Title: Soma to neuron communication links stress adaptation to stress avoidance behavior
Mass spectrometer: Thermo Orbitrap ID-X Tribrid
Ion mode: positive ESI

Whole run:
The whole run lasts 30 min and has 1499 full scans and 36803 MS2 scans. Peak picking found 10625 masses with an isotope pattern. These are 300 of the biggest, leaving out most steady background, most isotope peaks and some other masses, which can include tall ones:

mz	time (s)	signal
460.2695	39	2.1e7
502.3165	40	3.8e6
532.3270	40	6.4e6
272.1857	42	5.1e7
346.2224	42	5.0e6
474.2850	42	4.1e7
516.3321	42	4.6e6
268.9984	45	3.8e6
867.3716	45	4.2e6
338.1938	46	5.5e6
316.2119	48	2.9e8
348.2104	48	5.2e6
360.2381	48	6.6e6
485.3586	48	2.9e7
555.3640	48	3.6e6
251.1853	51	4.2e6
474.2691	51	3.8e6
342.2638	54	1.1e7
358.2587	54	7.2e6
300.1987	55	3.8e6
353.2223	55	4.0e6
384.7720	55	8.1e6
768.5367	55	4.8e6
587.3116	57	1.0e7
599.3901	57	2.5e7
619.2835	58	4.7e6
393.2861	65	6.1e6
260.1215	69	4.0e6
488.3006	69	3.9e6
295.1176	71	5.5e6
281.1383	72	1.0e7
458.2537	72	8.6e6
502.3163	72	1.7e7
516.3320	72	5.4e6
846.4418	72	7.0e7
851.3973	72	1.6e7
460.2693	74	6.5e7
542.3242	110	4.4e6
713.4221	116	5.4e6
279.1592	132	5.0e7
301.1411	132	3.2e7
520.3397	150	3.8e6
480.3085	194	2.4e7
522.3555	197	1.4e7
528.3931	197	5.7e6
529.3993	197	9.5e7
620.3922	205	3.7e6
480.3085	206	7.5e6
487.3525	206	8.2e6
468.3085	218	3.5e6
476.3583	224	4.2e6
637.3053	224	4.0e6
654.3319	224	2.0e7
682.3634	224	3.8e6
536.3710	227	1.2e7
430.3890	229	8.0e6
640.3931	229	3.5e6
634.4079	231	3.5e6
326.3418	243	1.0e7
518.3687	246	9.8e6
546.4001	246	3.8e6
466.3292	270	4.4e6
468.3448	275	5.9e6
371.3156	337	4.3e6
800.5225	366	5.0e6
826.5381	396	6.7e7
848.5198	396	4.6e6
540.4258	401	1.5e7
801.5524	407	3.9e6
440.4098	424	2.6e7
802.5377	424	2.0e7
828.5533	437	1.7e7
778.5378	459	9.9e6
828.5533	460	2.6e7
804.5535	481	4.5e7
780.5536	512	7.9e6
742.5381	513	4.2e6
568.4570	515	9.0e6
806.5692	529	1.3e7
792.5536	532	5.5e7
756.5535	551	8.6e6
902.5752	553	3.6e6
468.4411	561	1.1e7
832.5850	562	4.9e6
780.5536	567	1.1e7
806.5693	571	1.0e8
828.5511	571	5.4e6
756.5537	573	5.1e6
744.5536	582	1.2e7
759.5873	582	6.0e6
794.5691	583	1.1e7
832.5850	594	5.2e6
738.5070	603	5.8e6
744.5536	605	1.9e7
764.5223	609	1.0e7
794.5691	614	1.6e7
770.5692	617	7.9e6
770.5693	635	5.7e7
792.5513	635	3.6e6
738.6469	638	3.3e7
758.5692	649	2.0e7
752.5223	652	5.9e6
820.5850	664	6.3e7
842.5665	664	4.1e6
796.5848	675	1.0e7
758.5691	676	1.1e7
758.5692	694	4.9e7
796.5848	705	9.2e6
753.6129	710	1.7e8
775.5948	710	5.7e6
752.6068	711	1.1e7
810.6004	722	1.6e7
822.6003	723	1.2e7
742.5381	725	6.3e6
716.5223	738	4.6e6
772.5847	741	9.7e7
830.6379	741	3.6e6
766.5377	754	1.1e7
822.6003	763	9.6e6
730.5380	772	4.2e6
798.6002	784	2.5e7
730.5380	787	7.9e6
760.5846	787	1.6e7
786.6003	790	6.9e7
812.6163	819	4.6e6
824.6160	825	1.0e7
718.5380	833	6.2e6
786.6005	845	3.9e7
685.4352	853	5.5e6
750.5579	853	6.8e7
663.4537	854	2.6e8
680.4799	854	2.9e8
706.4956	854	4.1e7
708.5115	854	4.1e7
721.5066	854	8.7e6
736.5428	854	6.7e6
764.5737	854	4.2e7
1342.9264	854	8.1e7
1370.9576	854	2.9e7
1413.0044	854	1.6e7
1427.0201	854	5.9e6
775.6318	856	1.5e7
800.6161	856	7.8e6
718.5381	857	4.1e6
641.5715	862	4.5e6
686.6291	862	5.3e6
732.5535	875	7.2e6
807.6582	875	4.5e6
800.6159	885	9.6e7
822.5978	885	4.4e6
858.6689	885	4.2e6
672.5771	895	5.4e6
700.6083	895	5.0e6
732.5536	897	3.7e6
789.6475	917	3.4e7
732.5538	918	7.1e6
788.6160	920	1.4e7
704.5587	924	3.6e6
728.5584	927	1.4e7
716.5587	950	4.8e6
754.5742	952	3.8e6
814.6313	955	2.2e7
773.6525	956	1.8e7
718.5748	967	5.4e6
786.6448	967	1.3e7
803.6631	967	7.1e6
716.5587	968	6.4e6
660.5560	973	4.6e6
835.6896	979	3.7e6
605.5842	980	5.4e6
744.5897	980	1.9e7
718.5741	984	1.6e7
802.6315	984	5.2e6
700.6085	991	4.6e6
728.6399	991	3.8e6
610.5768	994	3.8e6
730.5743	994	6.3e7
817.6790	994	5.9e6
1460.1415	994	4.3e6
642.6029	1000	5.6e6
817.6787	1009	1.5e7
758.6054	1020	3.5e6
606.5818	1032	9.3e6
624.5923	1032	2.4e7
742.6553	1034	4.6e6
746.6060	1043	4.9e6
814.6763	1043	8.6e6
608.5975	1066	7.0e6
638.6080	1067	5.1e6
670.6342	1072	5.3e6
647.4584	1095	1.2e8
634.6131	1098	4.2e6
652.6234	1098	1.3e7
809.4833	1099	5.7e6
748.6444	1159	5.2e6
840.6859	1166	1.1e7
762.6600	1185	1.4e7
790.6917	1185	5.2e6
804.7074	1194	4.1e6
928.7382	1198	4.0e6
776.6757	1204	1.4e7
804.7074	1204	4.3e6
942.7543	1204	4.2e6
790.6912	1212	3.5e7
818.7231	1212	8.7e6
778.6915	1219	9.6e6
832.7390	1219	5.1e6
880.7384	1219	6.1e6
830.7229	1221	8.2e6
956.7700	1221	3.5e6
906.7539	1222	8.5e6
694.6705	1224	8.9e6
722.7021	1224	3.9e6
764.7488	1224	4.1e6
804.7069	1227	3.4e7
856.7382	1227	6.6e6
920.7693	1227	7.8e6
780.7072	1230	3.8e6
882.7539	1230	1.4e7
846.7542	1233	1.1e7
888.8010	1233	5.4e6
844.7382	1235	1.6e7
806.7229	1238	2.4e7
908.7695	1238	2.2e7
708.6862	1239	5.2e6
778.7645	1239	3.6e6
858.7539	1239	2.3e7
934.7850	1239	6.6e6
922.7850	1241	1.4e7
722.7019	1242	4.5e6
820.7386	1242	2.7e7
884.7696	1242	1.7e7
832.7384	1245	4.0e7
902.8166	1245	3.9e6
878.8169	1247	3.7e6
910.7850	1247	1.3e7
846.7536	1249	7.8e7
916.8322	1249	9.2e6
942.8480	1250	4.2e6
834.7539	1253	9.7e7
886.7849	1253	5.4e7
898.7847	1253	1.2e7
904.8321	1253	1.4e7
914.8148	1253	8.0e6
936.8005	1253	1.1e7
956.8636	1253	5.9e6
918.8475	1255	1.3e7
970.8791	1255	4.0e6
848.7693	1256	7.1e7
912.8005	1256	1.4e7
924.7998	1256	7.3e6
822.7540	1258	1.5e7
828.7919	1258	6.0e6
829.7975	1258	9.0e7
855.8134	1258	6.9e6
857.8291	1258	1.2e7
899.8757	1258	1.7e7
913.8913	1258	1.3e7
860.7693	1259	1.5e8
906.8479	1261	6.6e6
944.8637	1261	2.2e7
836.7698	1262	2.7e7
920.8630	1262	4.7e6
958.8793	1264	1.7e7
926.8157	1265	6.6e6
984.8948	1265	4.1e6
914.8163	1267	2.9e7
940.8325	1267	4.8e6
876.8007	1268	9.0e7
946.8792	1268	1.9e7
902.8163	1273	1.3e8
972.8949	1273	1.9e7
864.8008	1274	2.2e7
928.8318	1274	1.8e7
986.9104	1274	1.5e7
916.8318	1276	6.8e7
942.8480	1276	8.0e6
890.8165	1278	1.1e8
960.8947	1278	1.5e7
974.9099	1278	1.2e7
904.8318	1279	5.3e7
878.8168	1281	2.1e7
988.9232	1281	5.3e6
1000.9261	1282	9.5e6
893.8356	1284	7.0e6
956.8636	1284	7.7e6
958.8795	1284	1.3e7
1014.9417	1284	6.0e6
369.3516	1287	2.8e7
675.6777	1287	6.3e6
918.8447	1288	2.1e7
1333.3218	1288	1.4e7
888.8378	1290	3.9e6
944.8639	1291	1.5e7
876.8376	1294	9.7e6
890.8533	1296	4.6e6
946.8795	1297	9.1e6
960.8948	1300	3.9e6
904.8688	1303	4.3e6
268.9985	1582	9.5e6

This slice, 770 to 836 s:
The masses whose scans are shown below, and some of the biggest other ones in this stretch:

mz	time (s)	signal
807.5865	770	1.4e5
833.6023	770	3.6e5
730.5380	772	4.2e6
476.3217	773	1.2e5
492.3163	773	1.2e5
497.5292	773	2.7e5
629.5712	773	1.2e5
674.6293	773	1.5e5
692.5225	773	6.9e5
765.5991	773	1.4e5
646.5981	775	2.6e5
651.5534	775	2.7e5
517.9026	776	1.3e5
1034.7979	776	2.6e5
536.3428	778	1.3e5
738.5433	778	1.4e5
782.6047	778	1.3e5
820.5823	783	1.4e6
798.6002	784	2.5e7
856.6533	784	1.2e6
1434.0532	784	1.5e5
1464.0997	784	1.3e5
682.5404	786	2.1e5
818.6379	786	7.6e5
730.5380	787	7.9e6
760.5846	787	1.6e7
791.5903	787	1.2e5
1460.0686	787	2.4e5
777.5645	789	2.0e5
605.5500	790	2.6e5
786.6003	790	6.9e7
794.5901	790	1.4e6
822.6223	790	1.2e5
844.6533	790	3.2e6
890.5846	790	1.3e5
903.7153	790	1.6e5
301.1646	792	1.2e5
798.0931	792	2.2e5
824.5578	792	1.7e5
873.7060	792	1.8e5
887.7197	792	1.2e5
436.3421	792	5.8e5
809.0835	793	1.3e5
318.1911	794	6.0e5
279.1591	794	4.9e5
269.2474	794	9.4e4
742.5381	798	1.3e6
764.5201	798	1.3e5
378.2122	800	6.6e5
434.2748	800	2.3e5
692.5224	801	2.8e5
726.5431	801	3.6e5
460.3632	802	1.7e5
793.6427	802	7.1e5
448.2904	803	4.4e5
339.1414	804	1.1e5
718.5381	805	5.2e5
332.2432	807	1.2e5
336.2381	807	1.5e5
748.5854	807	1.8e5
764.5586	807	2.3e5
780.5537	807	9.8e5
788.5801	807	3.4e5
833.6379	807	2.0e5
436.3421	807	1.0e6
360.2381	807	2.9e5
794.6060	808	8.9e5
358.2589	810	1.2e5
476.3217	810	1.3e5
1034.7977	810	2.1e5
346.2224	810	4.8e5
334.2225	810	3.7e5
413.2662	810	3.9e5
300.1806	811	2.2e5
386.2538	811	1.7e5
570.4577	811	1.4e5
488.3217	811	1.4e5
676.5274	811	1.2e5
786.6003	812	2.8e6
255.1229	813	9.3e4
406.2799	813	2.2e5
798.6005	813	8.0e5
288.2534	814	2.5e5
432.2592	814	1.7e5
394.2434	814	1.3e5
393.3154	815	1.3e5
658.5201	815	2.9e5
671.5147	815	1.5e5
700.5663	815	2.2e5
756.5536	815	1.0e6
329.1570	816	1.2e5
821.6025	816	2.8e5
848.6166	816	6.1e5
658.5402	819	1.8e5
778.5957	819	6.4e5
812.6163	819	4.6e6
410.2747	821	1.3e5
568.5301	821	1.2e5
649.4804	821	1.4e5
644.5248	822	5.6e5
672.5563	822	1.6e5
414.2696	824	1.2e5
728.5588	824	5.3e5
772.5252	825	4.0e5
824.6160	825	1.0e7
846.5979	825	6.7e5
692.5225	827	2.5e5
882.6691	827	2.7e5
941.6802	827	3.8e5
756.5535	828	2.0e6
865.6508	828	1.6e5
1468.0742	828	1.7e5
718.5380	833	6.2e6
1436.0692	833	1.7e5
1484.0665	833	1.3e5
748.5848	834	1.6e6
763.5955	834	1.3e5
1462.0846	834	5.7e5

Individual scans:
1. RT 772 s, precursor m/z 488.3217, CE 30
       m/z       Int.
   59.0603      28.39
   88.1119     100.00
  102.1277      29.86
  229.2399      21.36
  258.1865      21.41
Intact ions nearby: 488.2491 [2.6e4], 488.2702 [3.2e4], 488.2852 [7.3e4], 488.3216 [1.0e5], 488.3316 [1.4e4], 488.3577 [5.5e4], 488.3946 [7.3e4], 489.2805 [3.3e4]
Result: Low-mass fragments fit 102.1277 C6H16N+, 88.1119 C5H14N+, 59.0603 C2H7N2+. No formula scored well. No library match. The spectrum may be mixed.

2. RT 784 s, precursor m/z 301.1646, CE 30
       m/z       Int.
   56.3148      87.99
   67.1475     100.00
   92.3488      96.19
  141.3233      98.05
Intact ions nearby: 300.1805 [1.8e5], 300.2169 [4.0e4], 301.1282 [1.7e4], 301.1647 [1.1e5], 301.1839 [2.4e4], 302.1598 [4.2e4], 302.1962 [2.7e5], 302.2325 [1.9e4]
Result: Tentative composition C15H25O6+. Another ion of the same compound would help confirm this. Much of the strong signal is not assigned to this ion.

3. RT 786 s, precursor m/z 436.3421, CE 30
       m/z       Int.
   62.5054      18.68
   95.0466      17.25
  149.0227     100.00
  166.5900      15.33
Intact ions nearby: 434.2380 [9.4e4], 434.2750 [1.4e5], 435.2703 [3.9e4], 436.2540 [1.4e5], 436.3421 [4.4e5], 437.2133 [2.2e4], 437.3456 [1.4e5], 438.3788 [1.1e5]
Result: Likely formula C26H42O4 ([M+NH4]+, ion C26H46NO4+). This scan alone may not settle the call. Confidence 0.90.
Peak formulas, by exact mass:
  149.0227 C8H5O3+

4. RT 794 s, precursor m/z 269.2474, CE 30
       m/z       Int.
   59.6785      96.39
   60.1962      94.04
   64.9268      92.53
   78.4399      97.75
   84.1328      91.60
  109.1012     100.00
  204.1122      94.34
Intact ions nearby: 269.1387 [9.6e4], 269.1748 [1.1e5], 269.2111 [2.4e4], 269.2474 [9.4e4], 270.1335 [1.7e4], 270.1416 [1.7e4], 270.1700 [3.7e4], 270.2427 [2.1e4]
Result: Tentative composition C17H33O2+. Much of the strong signal is not assigned to this ion. The spectrum may be mixed.

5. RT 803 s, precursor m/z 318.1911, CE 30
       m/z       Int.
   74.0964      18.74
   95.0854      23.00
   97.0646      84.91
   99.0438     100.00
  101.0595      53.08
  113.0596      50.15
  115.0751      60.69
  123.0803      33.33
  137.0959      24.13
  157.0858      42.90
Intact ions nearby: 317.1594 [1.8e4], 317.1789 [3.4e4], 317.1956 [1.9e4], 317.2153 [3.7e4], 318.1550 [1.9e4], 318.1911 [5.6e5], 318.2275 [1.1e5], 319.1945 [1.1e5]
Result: The ion is C15H28NO6+. Confidence 0.94.
Peak formulas, by exact mass:
  95.0854 C7H11+
  97.0646 C6H9O+
  99.0438 C5H7O2+
  101.0595 C5H9O2+
  113.0596 C6H9O2+
  115.0751 C6H11O2+
  123.0803 C8H11O+
  137.0959 C9H13O+
  157.0858 C8H13O3+

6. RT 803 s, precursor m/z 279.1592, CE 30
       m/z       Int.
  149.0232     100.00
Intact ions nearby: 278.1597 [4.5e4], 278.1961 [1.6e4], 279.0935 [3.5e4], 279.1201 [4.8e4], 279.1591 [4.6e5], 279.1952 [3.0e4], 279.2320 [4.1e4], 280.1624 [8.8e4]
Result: The ion is C16H23O4+. Confidence 0.96.
Peak formulas, by exact mass:
  149.0232 C8H5O3+
Chance of each structure for C16H22O4 [M+H]+:
  Dibutyl phthalate, CCCCOC(=O)c1ccccc1C(=O)OCCCC, p=0.26
  Octyl hydrogen phthalate, CCCCCCCCOC(=O)c1ccccc1C(=O)O, p=0.05
  Diisobutyl phthalate, CC(C)COC(=O)c1ccccc1C(=O)OCC(C)C, p=0.05
  not listed, p=0.64

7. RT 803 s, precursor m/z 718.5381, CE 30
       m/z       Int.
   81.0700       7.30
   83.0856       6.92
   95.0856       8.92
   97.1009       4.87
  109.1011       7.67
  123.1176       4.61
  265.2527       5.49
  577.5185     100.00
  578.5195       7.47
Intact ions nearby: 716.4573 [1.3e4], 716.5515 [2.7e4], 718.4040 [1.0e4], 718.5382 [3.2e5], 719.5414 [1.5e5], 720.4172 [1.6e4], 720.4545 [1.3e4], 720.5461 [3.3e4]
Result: Level 3: PE 34:1 | C39H76NO8P | [M+H]+. Sum composition; the individual chains are not resolved.
Peak formulas, by exact mass:
  81.0700 C6H9+
  83.0856 C6H11+
  95.0856 C7H11+
  97.1009 C7H13+
  109.1011 C8H13+
  123.1176 C9H15+
  265.2527 C18H33O+
  577.5185 C37H69O4+

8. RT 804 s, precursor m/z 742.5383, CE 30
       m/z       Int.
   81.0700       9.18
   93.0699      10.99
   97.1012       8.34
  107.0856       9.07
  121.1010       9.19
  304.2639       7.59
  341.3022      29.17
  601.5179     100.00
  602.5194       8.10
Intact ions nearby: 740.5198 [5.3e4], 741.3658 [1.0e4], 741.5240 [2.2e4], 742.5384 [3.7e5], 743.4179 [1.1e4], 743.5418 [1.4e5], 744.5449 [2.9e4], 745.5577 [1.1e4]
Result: Fragments are those of a phosphatidylethanolamine. Mass fits PE 36:3, C41H76NO8P, as [M+H]+.
Peak formulas, by exact mass:
  81.0700 C6H9+
  93.0699 C7H9+
  97.1012 C7H13+
  107.0856 C8H11+
  121.1010 C9H13+
  304.2639 C20H34NO+
  601.5179 C39H69O4+

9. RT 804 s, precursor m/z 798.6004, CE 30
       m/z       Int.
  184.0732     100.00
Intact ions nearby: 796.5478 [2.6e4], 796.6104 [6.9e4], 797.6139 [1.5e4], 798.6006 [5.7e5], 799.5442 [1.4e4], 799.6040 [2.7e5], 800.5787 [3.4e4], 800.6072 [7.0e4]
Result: Tentative composition C45H85NO8P+.
Peak formulas, by exact mass:
  184.0732 C5H15NO4P+

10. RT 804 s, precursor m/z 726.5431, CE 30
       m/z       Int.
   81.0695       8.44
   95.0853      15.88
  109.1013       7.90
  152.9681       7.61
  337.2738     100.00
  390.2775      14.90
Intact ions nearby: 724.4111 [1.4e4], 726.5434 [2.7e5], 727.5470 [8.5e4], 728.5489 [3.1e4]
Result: Likely formula C41H76NO7P ([M+H]+, ion C41H77NO7P+). Confidence 0.96.
Peak formulas, by exact mass:
  81.0695 C6H9+
  95.0853 C7H11+
  109.1013 C8H13+
  337.2738 C21H37O3+
  390.2775 C27H36NO+

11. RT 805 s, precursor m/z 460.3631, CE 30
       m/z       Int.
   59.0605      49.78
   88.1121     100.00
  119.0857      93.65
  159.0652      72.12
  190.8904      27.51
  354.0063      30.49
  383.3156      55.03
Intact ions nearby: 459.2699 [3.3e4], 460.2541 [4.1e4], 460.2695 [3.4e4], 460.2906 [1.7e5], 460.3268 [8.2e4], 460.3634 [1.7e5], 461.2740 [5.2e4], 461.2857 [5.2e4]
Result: The ion is C25H50NO6+. Confidence 0.96.
Peak formulas, by exact mass:
  119.0857 C9H11+
  159.0652 C7H11O4+
  383.3156 C23H43O4+ (loss of C2H7NO2)

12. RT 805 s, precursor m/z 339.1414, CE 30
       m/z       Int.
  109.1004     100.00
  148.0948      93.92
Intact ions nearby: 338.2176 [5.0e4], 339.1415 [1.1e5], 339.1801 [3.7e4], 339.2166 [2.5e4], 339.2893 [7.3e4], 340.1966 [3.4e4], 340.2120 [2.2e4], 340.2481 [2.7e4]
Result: The ion is C15H24NaO7+. Another ion of the same compound would help confirm this. Confidence 0.96.
Peak formulas, by exact mass:
  109.1004 C8H13+

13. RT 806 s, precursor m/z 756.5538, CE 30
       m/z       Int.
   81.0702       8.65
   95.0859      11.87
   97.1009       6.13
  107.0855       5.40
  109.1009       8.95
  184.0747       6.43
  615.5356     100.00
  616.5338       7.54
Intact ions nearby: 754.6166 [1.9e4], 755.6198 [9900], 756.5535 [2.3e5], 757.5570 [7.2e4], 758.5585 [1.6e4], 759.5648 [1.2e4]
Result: The ion is C42H79NO8P+. Confidence 1.00.
Peak formulas, by exact mass:
  81.0702 C6H9+
  95.0859 C7H11+
  97.1009 C7H13+
  107.0855 C8H11+
  109.1009 C8H13+
  184.0747 C12H10NO+

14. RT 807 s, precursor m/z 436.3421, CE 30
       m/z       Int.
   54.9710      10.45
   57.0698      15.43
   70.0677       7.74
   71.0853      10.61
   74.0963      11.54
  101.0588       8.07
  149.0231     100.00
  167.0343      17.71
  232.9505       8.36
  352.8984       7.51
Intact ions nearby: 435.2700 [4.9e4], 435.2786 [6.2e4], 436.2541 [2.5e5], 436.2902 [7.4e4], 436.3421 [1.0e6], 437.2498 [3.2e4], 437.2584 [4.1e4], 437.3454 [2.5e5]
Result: Likely formula C26H42O4 ([M+NH4]+, ion C26H46NO4+). Confidence 0.93. Likely class: Benzene and substituted derivatives.
Peak formulas, by exact mass:
  57.0698 C4H9+
  71.0853 C5H11+
  101.0588 C5H9O2+
  149.0231 C8H5O3+
  167.0343 C8H7O4+

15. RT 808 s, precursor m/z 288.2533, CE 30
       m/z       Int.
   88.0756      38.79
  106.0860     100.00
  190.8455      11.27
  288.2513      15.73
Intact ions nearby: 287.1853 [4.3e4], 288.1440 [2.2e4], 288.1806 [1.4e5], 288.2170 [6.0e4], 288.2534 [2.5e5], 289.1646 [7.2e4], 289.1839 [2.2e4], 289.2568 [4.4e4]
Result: The ion is C16H34NO3+. Confidence 1.00.
Peak formulas, by exact mass:
  88.0756 C4H10NO+
  106.0860 C4H12NO2+
  288.2513 C16H34NO3+ precursor
Chance of each structure for C16H33NO3 [M+H]+:
  Lauryl diethanolamide, CCCCCCCCCCCC(=O)N(CCO)CCO, p=0.32
  not listed, p=0.68

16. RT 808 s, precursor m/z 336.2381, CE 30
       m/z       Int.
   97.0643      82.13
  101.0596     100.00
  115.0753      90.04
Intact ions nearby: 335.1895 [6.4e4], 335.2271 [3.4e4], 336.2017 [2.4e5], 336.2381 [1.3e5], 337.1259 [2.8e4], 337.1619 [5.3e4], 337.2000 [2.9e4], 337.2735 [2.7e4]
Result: The ion is C16H34NO6+. Confidence 0.99.
Peak formulas, by exact mass:
  97.0643 C6H9O+
  101.0596 C5H9O2+
  115.0753 C6H11O2+

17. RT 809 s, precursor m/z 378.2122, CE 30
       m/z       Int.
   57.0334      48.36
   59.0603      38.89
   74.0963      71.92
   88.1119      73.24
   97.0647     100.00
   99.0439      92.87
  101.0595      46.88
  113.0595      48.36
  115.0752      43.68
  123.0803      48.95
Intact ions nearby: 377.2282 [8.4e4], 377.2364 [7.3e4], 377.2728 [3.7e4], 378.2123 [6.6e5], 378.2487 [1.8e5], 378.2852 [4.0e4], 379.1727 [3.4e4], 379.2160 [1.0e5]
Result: The ion is C17H32NO8+. Confidence 0.91.
Peak formulas, by exact mass:
  57.0334 C3H5O+
  97.0647 C6H9O+
  99.0439 C5H7O2+
  101.0595 C5H9O2+
  113.0595 C6H9O2+
  115.0752 C6H11O2+
  123.0803 C8H11O+

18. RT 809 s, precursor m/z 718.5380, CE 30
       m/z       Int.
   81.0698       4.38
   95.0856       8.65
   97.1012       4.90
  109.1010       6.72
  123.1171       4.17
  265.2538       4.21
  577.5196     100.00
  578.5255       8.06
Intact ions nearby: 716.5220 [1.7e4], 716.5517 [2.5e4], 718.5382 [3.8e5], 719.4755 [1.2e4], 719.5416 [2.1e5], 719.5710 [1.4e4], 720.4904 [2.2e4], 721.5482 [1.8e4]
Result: Fragments are those of a phosphatidylethanolamine. Mass fits PE 34:1, C39H76NO8P, as [M+H]+.
Peak formulas, by exact mass:
  81.0698 C6H9+
  95.0856 C7H11+
  97.1012 C7H13+
  109.1010 C8H13+
  123.1171 C9H15+
  577.5196 C37H69O4+

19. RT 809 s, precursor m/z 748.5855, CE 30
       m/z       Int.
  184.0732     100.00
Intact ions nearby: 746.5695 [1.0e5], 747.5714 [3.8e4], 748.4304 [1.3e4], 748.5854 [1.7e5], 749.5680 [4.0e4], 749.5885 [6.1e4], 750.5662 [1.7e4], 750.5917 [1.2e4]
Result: PC 33:0, C41H82NO8P, [M+H]+; phosphatidylcholine by its class-specific fragments.
Peak formulas, by exact mass:
  184.0732 C5H15NO4P+

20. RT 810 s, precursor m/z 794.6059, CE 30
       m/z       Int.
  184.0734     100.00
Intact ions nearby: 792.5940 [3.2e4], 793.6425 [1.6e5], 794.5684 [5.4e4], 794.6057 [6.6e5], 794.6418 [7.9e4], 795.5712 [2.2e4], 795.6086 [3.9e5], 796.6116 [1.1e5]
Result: [M+H]+ of PC O-38:5, C46H84NO7P (rule-based lipid annotation). Sum composition; the individual chains are not resolved.
Peak formulas, by exact mass:
  184.0734 C5H15NO4P+

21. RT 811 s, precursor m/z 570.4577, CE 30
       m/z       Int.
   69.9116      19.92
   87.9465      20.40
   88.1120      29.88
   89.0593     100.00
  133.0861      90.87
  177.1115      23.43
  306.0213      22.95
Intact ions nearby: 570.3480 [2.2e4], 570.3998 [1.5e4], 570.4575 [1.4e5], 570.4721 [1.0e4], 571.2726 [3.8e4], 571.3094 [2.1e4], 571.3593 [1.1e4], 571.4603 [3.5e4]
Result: The ion is C29H64NO9+. Confidence 0.97.
Peak formulas, by exact mass:
  89.0593 C4H9O2+
  133.0861 C6H13O3+
  177.1115 C8H17O4+

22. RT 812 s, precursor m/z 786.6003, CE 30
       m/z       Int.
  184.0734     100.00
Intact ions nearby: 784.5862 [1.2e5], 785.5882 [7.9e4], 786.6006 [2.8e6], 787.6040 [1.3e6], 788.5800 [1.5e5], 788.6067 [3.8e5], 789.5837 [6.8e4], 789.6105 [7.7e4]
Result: The ion is C44H85NO8P+. Confidence 1.00.
Peak formulas, by exact mass:
  184.0734 C5H15NO4P+

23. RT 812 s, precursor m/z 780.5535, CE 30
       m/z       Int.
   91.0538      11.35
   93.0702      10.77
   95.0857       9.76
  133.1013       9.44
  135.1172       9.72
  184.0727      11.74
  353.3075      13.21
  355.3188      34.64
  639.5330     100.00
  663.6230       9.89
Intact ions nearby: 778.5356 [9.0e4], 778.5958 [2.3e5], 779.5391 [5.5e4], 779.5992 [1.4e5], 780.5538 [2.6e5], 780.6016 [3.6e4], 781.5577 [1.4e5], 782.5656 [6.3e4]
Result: The ion is C44H79NO8P+. Confidence 1.00. Likely class: Glycerophospholipids.
Peak formulas, by exact mass:
  91.0538 C7H7+
  93.0702 C7H9+
  95.0857 C7H11+
  133.1013 C10H13+
  135.1172 C10H15+
  184.0727 C5H15NO4P+
  353.3075 C25H39N+•
  639.5330 C42H71O4+

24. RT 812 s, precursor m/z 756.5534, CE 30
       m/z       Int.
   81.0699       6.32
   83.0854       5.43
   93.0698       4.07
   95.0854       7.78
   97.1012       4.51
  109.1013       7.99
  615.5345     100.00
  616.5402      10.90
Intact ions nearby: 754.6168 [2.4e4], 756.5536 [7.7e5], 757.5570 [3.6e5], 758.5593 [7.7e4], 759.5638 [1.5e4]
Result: Fragments are those of a phosphatidylethanolamine. Mass fits PE 37:3, C42H78NO8P, as [M+H]+.
Peak formulas, by exact mass:
  81.0699 C6H9+
  83.0854 C6H11+
  93.0698 C7H9+
  95.0854 C7H11+
  97.1012 C7H13+
  109.1013 C8H13+
  615.5345 C40H71O4+

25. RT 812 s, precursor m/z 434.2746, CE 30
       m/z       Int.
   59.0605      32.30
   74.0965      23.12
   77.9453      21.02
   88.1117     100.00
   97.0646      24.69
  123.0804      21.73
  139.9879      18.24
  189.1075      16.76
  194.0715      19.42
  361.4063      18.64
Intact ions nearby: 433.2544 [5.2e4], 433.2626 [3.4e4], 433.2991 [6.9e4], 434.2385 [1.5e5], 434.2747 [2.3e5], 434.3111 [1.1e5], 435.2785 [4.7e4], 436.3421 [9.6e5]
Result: Low-mass fragments fit 123.0804 C8H11O+, 97.0646 C6H9O+, 88.1117 C5H14N+, 74.0965 C4H12N+, 59.0605 C2H7N2+. No formula scored well. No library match. The spectrum may be mixed.

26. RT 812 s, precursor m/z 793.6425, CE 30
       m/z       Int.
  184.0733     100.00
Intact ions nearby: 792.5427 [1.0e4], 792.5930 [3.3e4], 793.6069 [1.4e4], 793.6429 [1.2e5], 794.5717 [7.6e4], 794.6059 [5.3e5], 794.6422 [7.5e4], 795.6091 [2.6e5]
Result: Likely formula C43H86NO8P ([M+NH4]+, ion C43H90N2O8P+). Confidence 0.91. Likely class: Glycerophospholipids.
Peak formulas, by exact mass:
  184.0733 C5H15NO4P+

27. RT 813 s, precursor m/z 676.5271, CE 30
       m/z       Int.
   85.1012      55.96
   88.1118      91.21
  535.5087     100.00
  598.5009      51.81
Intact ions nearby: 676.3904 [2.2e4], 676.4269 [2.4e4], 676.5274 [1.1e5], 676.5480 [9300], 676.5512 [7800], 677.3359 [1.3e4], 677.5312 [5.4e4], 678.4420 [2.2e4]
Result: Likely formula C37H74NO7P ([M+H]+, ion C37H75NO7P+). Confidence 0.89. Likely class: Glycerophospholipids.
Peak formulas, by exact mass:
  85.1012 C6H13+
  88.1118 C5H14N+
  535.5087 C35H67O3+

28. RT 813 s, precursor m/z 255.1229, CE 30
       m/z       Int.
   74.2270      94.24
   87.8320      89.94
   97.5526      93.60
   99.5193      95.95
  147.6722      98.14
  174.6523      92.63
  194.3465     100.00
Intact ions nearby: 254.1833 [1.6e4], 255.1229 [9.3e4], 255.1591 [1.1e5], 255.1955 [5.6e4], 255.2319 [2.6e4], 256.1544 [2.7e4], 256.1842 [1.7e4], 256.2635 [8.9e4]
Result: Tentative composition C13H19O5+. This scan alone may not settle the call. Much of the strong signal is not assigned to this ion. The spectrum may be mixed.

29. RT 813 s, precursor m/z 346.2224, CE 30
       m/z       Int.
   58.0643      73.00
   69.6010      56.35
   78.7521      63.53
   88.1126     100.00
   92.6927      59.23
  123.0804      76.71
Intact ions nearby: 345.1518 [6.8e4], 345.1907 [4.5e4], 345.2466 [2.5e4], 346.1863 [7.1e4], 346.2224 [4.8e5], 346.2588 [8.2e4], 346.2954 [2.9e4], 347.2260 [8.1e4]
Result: Tentative composition C17H32NO6+. Confidence 0.89.
Peak formulas, by exact mass:
  58.0643 C3H8N+
  88.1126 C5H14N+
  123.0804 C8H11O+

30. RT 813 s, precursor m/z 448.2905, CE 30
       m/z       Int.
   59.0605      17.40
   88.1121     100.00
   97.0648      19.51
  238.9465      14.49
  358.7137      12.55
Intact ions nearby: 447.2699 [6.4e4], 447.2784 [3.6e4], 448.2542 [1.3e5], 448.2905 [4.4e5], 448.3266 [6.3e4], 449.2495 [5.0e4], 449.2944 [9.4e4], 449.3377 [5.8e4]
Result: Low-mass fragments fit 97.0648 C6H9O+, 88.1121 C5H14N+, 59.0605 C2H7N2+. No formula scored well. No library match.

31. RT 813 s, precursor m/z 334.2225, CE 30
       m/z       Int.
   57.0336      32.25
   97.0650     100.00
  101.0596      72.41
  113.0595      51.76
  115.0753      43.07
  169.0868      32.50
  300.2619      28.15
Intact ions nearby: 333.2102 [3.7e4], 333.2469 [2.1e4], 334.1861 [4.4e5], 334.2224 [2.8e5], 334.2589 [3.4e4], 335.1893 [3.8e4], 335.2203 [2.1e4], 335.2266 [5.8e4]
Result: Likely formula C16H28O6 ([M+NH4]+, ion C16H32NO6+). Confidence 0.72. The spectrum may be mixed.
Peak formulas, by exact mass:
  57.0336 C3H5O+
  97.0650 C6H9O+
  101.0596 C5H9O2+
  113.0595 C6H9O2+
  115.0753 C6H11O2+

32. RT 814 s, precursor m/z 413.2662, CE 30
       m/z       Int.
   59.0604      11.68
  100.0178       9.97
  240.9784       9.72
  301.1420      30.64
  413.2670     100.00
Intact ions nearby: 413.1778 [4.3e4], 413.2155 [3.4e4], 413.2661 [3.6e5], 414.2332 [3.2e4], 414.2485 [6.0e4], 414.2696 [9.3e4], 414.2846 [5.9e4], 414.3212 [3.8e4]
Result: Tentative composition C24H38NaO4+. This scan alone may not settle the call.

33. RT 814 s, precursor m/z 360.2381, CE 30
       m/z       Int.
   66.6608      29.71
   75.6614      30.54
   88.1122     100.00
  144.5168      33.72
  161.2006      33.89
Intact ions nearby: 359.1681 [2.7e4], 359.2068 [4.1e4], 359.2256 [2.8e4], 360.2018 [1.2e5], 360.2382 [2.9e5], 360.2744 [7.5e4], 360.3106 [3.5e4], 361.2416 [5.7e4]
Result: Tentative composition C18H34NO6+. This scan alone may not settle the call. Much of the strong signal is not assigned to this ion.

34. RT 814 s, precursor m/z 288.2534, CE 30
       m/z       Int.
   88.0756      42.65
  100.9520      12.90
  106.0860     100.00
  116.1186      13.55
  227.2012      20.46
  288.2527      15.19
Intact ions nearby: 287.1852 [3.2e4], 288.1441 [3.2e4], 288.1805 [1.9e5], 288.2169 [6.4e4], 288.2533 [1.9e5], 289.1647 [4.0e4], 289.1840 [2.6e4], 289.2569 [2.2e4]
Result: Lauryl diethanolamide, CCCCCCCCCCCC(=O)N(CCO)CCO or a close isomer (C16H33NO3, [M+H]+). Confidence 0.98. Likely class: Fatty Acyls.
Peak formulas, by exact mass:
  88.0756 C4H10NO+
  106.0860 C4H12NO2+
  288.2527 C16H34NO3+ precursor
Chance of each structure for C16H33NO3 [M+H]+:
  Lauryl diethanolamide, CCCCCCCCCCCC(=O)N(CCO)CCO, p=0.16
  not listed, p=0.84

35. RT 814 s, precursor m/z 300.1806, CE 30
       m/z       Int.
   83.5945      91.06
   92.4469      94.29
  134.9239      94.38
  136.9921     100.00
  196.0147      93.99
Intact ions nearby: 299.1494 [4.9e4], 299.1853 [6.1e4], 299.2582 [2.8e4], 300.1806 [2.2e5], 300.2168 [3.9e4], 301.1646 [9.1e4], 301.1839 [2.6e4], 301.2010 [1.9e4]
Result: Tentative composition C15H26NO5+. Another ion of the same compound would help confirm this. Much of the strong signal is not assigned to this ion.

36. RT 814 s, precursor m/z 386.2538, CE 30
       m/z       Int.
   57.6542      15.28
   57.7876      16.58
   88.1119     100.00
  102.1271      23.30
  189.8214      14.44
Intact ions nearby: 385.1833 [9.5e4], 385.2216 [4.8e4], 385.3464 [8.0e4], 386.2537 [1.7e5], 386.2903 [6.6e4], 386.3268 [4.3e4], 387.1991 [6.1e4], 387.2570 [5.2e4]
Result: Tentative composition C20H36NO6+. This scan alone may not settle the call. Confidence 0.83. The spectrum may be mixed.
Peak formulas, by exact mass:
  88.1119 C5H14N+
  102.1271 C6H16N+

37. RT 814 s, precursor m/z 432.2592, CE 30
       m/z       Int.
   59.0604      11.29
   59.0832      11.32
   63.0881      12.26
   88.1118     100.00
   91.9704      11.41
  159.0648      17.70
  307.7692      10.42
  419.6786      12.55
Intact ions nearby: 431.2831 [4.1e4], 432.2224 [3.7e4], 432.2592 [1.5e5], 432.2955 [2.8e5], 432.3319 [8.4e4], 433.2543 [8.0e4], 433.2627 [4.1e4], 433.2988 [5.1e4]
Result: Low-mass fragments fit 159.0648 C7H11O4+, 88.1118 C5H14N+, 59.0604 C2H7N2+. No formula scored well. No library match. The spectrum may be mixed.

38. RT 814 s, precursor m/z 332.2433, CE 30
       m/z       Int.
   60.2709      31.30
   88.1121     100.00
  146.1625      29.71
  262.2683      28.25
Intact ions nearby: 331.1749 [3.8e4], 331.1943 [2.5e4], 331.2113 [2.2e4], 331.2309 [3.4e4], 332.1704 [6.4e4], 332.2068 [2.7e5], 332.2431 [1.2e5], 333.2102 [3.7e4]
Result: Tentative composition C17H34NO5+. This scan alone may not settle the call. Confidence 0.86. The spectrum may be mixed.
Peak formulas, by exact mass:
  88.1121 C5H14N+

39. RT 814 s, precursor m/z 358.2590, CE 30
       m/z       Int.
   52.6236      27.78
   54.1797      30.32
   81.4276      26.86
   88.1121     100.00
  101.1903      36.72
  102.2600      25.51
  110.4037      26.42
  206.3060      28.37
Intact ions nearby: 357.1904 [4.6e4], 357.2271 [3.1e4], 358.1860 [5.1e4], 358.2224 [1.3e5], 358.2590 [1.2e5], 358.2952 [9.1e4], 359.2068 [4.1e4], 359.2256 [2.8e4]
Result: Tentative composition C19H36NO5+. This scan alone may not settle the call. Much of the strong signal is not assigned to this ion. The spectrum may be mixed.

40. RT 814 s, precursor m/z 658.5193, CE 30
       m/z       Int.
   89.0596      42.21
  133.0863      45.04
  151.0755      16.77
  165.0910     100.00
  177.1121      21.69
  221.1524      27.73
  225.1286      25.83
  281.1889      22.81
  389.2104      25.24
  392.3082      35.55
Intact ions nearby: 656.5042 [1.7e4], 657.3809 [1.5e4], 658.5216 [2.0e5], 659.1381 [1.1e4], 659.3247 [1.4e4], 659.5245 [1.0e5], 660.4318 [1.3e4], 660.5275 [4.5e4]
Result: Low-mass fragments fit 165.0910 C10H13O2+, 151.0755 C9H11O2+, 89.0596 C4H9O2+. No formula scored well. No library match.

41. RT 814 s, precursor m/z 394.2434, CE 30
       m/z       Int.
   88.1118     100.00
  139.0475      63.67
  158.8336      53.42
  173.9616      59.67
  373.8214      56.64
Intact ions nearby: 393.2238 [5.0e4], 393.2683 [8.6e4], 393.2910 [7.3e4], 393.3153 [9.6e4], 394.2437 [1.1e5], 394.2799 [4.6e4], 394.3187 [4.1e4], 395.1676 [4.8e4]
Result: Tentative composition C18H36NO8+. Another ion of the same compound would help confirm this. Much of the strong signal is not assigned to this ion. The spectrum may be mixed.

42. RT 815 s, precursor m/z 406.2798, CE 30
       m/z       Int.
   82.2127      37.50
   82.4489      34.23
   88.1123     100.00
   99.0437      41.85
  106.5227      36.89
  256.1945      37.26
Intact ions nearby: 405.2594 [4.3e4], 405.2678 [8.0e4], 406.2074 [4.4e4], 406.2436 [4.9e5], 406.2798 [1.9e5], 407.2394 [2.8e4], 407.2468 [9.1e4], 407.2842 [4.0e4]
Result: Tentative composition C20H40NO7+. This scan alone may not settle the call. Much of the strong signal is not assigned to this ion. The spectrum may be mixed.

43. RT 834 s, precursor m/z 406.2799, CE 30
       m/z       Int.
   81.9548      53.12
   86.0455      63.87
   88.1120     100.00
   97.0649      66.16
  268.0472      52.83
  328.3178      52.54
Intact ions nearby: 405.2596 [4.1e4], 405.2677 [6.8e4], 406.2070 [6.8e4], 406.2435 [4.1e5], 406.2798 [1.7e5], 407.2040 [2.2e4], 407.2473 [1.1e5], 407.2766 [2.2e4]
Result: Tentative composition C20H40NO7+. This scan alone may not settle the call. The spectrum may be mixed.

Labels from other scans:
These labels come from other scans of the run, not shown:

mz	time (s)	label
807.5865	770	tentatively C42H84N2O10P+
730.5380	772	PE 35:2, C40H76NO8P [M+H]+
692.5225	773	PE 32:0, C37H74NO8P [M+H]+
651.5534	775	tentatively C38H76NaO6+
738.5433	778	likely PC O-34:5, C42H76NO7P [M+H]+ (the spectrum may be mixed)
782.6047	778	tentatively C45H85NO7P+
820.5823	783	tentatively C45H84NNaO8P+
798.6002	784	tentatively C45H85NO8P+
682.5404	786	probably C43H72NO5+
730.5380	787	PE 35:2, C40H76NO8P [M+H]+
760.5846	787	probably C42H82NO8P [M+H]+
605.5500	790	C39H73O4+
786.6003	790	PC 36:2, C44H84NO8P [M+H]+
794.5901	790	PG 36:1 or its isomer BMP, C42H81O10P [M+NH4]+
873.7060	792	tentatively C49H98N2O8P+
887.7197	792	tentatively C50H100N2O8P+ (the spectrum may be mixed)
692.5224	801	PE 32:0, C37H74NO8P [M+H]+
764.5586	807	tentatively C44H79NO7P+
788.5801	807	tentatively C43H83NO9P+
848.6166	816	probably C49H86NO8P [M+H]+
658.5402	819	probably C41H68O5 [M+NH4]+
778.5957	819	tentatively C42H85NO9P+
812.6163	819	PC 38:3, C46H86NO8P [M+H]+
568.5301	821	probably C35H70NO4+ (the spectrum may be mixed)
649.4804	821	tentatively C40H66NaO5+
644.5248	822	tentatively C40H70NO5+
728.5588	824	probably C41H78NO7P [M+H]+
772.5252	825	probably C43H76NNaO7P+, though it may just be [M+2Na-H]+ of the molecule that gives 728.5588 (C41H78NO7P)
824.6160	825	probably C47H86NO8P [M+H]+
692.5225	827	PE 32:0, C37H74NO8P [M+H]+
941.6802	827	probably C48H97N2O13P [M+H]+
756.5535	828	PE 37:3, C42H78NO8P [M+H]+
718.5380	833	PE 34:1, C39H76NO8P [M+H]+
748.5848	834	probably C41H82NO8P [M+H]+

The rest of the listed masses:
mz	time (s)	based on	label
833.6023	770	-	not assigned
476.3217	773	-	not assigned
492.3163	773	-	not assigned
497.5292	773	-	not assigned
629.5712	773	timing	probably [M+H]+ of the molecule that gives 651.5534 (tentatively C38H76O6)
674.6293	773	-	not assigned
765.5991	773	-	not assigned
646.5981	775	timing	probably [M+NH4]+ of the molecule that gives 651.5534 (tentatively C38H76O6)
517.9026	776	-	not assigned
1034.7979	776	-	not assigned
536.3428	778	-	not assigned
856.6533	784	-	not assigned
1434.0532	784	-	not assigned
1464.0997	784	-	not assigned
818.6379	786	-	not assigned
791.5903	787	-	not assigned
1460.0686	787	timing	probably [2M+H]+ of the molecule that gives 730.5380 (PE 35:2)
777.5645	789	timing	probably [M+H]+ of the molecule that gives 794.5901 (PG 36:1 or its isomer BMP)
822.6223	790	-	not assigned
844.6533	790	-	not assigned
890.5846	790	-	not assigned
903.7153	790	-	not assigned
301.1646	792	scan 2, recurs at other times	tentatively C15H25O6+ (the spectrum may be mixed) (perhaps background, or a peak's tail)
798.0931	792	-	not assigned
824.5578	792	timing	probably [M+K]+ of the molecule that gives 786.6003 (PC 36:2)
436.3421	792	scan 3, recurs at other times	probably C26H42O4 [M+NH4]+ (perhaps background, or a peak's tail)
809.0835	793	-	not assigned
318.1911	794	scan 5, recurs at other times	C15H28NO6+ (perhaps background, or a peak's tail)
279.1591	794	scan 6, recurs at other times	C16H23O4+ (perhaps background, or a peak's tail)
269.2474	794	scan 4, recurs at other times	tentatively C17H33O2+ (the spectrum may be mixed) (perhaps background, or a peak's tail)
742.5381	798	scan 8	PE 36:3, C41H76NO8P [M+H]+
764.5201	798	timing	probably [M+Na]+ of the molecule that gives 742.5381 (PE 36:3)
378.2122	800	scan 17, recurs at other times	C17H32NO8+ (perhaps background, or a peak's tail)
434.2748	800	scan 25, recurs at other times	not assigned (perhaps background, or a peak's tail)
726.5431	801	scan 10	probably C41H76NO7P [M+H]+
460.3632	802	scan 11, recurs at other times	C25H50NO6+ (perhaps background, or a peak's tail)
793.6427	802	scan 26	probably C43H86NO8P [M+NH4]+
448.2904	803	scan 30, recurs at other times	not assigned (perhaps background, or a peak's tail)
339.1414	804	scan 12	probably C15H24NaO7+
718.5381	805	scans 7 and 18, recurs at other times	PE 34:1, C39H76NO8P [M+H]+ (perhaps background, or a peak's tail)
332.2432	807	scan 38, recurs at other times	tentatively C17H34NO5+ (the spectrum may be mixed) (perhaps background, or a peak's tail)
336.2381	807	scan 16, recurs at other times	C16H34NO6+ (perhaps background, or a peak's tail)
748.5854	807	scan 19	PC 33:0, C41H82NO8P [M+H]+
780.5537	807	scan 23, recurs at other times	C44H79NO8P+ (perhaps background, or a peak's tail)
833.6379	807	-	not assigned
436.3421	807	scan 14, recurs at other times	probably C26H42O4 [M+NH4]+ (perhaps background, or a peak's tail)
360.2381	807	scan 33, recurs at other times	tentatively C18H34NO6+ (the spectrum may be mixed) (perhaps background, or a peak's tail)
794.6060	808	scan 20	PC O-38:5, C46H84NO7P [M+H]+
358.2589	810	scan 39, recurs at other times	tentatively C19H36NO5+ (the spectrum may be mixed) (perhaps background, or a peak's tail)
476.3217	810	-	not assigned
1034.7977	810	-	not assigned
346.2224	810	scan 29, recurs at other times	tentatively C17H32NO6+ (perhaps background, or a peak's tail)
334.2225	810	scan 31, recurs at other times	probably C16H28O6 [M+NH4]+ (the spectrum may be mixed) (perhaps background, or a peak's tail)
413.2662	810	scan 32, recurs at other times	tentatively C24H38NaO4+ (perhaps background, or a peak's tail)
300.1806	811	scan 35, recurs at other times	tentatively C15H26NO5+ (the spectrum may be mixed) (perhaps background, or a peak's tail)
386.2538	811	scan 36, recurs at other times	tentatively C20H36NO6+ (the spectrum may be mixed) (perhaps background, or a peak's tail)
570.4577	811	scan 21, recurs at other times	C29H64NO9+ (perhaps background, or a peak's tail)
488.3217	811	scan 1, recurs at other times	not assigned (perhaps background, or a peak's tail)
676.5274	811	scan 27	probably C37H74NO7P [M+H]+
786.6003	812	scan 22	C44H85NO8P+
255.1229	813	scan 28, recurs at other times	tentatively C13H19O5+ (the spectrum may be mixed) (perhaps background, or a peak's tail)
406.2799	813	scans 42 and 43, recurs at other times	tentatively C20H40NO7+ (the spectrum may be mixed) (perhaps background, or a peak's tail)
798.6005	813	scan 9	tentatively C45H85NO8P+
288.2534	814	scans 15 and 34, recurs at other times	Lauryl diethanolamide or an isomer, C16H33NO3 [M+H]+, usually a lab contaminant (perhaps background, or a peak's tail)
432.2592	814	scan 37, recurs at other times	not assigned (perhaps background, or a peak's tail)
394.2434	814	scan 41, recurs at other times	tentatively C18H36NO8+ (the spectrum may be mixed) (perhaps background, or a peak's tail)
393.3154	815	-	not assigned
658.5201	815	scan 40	not assigned
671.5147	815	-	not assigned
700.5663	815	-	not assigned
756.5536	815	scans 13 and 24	PE 37:3, C42H78NO8P [M+H]+
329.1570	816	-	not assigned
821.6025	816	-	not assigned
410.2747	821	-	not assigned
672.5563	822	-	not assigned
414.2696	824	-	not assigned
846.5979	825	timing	probably [M+Na]+ of the molecule that gives 824.6160 (C47H86NO8P)
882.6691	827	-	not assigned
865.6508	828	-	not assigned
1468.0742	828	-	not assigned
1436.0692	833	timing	probably [2M+H]+ of the molecule that gives 718.5380 (PE 34:1)
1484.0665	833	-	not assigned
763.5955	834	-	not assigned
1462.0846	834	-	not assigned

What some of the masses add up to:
- At 775 s, 3 masses probably come from one molecule, C38H76O6: 651.5534 [M+Na]+, 629.5712 [M+H]+ and 646.5981 [M+NH4]+.
- At 787 s, 2 masses probably come from one molecule, PE 35:2 (C40H76NO8P): 730.5380 [M+H]+ and 1460.0686 [2M+H]+.
- At 790 s, 2 masses probably come from one molecule, PC 36:2 (C44H84NO8P): 786.6003 [M+H]+ and 824.5578 [M+K]+.
- At 790 s, 2 masses probably come from one molecule, PG 36:1 or its isomer BMP (C42H81O10P): 794.5901 [M+NH4]+ and 777.5645 [M+H]+.
- At 798 s, 2 masses probably come from one molecule, PE 36:3 (C41H76NO8P): 742.5381 [M+H]+ and 764.5201 [M+Na]+.
- At 825 s, 2 masses probably come from one molecule, C47H86NO8P: 824.6160 [M+H]+ and 846.5979 [M+Na]+.
- At 833 s, 2 masses probably come from one molecule, PE 34:1 (C39H76NO8P): 718.5380 [M+H]+ and 1436.0692 [2M+H]+.